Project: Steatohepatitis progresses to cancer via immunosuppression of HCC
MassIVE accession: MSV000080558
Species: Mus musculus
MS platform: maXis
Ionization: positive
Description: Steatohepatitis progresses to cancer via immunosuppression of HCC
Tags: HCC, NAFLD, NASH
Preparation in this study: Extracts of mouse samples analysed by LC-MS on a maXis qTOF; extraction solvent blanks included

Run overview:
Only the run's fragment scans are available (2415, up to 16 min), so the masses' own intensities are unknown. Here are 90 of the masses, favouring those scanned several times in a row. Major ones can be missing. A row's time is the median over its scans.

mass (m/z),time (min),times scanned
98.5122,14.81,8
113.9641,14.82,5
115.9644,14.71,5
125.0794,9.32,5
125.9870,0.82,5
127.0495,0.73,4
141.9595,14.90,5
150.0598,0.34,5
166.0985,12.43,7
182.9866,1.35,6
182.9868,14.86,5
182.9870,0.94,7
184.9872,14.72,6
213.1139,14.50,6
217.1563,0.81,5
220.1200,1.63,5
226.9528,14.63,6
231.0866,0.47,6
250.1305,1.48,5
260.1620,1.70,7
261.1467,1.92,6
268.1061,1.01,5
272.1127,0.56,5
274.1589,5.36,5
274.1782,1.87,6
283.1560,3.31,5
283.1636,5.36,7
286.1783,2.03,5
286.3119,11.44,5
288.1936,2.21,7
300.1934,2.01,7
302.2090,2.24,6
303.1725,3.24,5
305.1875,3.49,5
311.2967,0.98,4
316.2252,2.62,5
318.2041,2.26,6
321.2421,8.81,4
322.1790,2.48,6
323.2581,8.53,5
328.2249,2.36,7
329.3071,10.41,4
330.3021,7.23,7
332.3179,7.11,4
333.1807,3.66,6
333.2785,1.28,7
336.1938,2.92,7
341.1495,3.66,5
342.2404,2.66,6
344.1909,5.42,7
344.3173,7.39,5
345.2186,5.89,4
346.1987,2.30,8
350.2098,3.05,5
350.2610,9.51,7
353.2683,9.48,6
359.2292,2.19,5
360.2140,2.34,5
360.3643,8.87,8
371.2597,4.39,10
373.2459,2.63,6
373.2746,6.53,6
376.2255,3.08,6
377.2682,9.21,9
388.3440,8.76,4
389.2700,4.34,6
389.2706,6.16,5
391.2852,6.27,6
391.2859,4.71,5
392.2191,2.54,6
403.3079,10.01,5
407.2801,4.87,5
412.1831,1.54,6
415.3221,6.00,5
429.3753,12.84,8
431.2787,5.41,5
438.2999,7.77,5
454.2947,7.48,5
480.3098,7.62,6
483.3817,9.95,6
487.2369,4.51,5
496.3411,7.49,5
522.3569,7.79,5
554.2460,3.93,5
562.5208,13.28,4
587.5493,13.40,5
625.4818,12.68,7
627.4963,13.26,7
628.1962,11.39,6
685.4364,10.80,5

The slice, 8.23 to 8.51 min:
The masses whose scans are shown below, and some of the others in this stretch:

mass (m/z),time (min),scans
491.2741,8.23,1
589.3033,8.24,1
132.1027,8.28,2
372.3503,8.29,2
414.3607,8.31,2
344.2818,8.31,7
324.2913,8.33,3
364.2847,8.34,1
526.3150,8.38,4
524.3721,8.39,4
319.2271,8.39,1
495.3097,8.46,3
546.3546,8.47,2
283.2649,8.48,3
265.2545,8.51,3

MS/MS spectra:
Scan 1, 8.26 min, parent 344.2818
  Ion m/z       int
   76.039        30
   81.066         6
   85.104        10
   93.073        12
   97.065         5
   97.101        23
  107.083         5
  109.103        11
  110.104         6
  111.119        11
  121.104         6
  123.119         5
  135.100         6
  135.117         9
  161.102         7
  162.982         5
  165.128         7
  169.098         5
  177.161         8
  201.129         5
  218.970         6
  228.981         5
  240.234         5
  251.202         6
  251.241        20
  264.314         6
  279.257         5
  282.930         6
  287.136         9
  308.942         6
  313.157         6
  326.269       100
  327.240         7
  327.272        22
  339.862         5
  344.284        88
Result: Precursor loses H2O to 326.269. By mass alone: 135.117 C10H15+, 135.100 C6H15O3+, 97.101 C7H13+, 76.039 C2H6NO2+. Formula candidates: C19H38NO4+, score 0.56. The first would be C19H37NO4 as [M+H]+. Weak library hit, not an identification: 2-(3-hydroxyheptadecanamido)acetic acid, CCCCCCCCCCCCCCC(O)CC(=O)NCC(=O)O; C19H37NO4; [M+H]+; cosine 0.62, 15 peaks.

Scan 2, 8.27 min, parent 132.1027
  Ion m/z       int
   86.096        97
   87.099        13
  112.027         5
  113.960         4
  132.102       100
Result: Precursor loses CH2O2 to 86.096. Tentatively Leucine, CC(C)CC(N)C(=O)O or a related isomer (C6H13NO2, [M+H]+). Confidence 0.61. Likely class: Carboxylic acids and derivatives.

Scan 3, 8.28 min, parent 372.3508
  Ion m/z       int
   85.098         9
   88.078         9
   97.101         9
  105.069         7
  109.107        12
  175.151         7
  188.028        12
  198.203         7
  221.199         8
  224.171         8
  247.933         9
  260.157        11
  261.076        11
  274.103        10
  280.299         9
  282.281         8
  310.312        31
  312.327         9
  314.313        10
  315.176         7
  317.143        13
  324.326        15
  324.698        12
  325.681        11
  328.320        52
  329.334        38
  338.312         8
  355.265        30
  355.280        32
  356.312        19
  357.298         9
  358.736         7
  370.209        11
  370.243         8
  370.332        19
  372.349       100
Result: Composition C22H46NO3+; not identified further. This scan alone may not settle the call.

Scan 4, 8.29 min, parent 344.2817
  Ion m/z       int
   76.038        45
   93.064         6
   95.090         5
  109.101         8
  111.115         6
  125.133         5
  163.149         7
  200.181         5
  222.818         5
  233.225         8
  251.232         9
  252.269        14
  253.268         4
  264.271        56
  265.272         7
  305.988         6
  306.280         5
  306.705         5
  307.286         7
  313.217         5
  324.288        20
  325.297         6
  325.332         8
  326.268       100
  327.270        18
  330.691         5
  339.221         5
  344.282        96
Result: Ion formula probably C19H38NO4+. Confidence 0.86.

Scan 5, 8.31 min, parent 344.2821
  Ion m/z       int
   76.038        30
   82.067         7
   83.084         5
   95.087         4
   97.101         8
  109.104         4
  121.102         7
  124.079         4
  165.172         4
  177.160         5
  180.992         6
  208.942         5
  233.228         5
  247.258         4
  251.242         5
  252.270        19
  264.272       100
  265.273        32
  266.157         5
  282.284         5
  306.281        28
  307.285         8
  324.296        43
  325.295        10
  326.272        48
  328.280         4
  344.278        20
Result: Precursor loses H2O to 326.272. Ion formula probably C19H38NO4+. Much of the strong signal is not assigned to this ion.

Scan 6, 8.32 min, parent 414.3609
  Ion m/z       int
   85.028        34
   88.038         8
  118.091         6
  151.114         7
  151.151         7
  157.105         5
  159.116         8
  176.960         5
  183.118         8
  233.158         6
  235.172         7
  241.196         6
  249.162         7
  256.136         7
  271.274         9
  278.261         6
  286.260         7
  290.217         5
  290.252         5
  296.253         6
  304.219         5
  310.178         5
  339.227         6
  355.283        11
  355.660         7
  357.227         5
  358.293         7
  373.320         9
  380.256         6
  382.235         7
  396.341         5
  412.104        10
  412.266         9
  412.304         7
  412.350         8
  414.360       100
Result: Ion formula probably C24H48NO4+. This scan alone may not settle the call.

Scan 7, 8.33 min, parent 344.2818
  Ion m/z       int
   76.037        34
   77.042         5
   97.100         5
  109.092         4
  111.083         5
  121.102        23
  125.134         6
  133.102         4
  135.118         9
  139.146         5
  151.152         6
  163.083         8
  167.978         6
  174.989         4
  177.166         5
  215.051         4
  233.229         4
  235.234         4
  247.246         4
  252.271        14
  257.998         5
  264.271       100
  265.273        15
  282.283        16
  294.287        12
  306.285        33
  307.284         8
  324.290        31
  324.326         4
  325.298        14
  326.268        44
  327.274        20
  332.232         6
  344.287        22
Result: Assigned ions: 326.268 C19H36NO3+, 252.271 C17H34N+, 135.118 C10H15+, 125.134 C9H17+, 121.102 C9H13+, 97.100 C7H13+. Ion formula probably C19H38NO4+.

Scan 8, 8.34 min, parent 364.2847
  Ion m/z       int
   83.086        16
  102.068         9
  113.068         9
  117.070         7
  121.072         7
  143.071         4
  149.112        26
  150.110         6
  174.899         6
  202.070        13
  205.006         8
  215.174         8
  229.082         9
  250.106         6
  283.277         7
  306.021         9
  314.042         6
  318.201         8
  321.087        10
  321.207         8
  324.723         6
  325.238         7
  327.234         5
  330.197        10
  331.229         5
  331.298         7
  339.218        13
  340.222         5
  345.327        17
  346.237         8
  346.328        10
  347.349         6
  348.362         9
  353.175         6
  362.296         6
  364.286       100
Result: Composition C20H39NNaO3+; not identified further. Another ion of the same compound would help confirm this.

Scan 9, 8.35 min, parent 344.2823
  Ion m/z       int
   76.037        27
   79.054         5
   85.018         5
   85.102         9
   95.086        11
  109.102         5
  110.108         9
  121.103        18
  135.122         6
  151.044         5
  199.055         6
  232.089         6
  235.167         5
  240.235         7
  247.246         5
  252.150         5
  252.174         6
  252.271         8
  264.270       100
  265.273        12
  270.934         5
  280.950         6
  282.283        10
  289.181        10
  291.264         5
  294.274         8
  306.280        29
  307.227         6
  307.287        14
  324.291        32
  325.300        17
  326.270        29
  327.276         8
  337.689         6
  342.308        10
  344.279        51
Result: Precursor loses H2O to 326.270. Fragment formulas: 326.270 C19H36NO3+, 264.270 C18H34N+. Ion formula probably C19H38NO4+.

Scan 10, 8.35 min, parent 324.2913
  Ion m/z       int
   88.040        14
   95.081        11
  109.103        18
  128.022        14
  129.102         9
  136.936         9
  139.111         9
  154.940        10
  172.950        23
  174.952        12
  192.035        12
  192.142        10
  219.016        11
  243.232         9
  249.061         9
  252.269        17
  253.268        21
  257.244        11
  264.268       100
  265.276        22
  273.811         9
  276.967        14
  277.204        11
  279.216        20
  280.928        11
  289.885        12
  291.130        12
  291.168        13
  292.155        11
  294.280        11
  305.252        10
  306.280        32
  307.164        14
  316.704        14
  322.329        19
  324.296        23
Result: Precursor loses H2O to 306.280, CH2O to 294.280, C2H4O2 to 264.268. Ion formula probably C20H38NO2+.

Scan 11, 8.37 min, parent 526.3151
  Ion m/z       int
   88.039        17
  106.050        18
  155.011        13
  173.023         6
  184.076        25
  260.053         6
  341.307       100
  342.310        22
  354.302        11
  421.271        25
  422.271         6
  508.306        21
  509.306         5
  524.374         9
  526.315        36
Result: Precursor loses H2O to 508.306. Likely the lipid LPS 18:0 (C24H48NO9P, [M+H]+). Confidence 0.77.

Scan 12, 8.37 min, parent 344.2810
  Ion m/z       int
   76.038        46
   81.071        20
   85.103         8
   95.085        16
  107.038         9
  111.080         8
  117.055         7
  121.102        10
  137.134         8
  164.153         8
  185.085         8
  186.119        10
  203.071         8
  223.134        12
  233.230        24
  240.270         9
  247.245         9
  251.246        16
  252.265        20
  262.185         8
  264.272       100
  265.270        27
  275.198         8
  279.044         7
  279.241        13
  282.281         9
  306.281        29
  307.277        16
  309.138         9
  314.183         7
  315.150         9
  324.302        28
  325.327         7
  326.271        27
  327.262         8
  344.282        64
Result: Precursor loses H2O to 326.271. Assigned product ions: 326.271 C19H36NO3+, 95.085 C7H11+, 81.071 C6H9+, 76.038 C2H6NO2+. Ion formula probably C19H38NO4+.

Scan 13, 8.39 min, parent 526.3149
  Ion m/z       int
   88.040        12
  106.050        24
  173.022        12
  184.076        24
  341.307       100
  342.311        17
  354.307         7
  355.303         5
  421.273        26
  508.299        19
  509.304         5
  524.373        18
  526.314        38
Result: Assigned product ions: 508.299 C24H47NO8P+, 421.273 C21H42O6P+, 341.307 C21H41O3+, 184.076 C12H10NO+, 106.050 C3H8NO3+, 88.040 C3H6NO2+. Likely the lipid LPS 18:0 (C24H48NO9P, [M+H]+). Confidence 0.77.

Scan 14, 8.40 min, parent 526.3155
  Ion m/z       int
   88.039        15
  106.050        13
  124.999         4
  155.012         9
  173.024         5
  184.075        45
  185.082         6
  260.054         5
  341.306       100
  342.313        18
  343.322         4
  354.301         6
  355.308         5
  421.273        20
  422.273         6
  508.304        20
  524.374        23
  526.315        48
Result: Precursor loses H2O to 508.304. Fragment formulas: 421.273 C21H42O6P+, 341.306 C21H41O3+. Tentatively the lipid LPS 18:0 (C24H48NO9P, [M+H]+). Confidence 0.55.

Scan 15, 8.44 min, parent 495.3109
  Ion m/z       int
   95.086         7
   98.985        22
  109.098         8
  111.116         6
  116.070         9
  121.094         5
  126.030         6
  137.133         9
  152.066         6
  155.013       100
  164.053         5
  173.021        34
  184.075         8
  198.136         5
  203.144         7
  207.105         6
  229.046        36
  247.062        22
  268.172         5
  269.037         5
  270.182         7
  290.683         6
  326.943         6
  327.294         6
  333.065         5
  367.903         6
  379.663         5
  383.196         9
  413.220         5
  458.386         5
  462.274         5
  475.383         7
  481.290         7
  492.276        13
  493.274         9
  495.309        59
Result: Tentatively the lipid LPG O-18:2 (C24H47O8P, [M+H]+). This scan alone may not settle the call. Confidence 0.52.

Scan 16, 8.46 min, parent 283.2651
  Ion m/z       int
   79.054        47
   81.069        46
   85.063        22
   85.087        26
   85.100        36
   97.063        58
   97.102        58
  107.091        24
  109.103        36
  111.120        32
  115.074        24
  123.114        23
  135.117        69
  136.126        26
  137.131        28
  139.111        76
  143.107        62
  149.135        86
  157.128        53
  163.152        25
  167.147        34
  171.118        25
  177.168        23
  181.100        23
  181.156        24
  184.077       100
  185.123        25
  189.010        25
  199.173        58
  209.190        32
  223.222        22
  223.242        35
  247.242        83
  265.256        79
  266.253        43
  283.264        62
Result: Precursor loses H2O to 265.256, 2 H2O to 247.242, C2H4O2 to 223.242. By mass alone: 97.102 C7H13+.

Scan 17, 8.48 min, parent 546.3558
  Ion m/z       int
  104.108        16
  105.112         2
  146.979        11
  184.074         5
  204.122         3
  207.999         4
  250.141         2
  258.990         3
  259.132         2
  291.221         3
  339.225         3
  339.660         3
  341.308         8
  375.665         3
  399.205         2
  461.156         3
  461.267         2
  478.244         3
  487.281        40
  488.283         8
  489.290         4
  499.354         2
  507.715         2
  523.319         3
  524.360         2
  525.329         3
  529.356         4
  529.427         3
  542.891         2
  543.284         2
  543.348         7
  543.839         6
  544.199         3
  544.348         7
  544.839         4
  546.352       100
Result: Precursor loses C3H9N to 487.281. Tentatively the lipid LPC 18:0 (C26H54NO7P, [M+Na]+). Confidence 0.56.

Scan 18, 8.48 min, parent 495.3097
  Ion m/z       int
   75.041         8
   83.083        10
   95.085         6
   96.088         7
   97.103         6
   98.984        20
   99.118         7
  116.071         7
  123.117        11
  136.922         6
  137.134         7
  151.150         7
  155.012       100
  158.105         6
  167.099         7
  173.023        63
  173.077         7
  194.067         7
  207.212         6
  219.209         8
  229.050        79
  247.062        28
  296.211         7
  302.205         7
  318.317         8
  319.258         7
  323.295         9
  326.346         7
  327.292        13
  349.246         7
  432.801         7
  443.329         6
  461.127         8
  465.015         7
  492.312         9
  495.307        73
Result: Likely the lipid LPG O-18:2 (C24H47O8P, [M+H]+). Confidence 0.70.

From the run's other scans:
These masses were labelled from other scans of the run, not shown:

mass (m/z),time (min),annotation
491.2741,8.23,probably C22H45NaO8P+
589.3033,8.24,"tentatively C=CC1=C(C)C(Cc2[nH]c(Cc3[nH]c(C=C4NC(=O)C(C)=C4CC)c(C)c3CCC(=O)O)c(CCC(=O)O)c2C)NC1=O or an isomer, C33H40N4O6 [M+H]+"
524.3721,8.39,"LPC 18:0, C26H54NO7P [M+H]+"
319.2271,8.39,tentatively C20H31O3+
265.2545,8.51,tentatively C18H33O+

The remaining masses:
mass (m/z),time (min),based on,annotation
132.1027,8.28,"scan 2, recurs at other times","tentatively Leucine or an isomer, C6H13NO2 [M+H]+ (perhaps background, or a peak's tail)"
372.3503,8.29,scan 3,probably C22H46NO3+
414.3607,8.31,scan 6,tentatively C24H48NO4+
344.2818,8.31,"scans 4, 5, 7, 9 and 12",tentatively C19H38NO4+
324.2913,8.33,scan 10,tentatively C20H38NO2+
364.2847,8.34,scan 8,probably C20H39NNaO3+
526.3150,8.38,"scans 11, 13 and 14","likely LPS 18:0, C24H48NO9P [M+H]+"
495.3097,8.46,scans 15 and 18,"likely LPG O-18:2, C24H47O8P [M+H]+"
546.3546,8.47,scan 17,"tentatively LPC 18:0, C26H54NO7P [M+Na]+"
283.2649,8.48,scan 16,unlabelled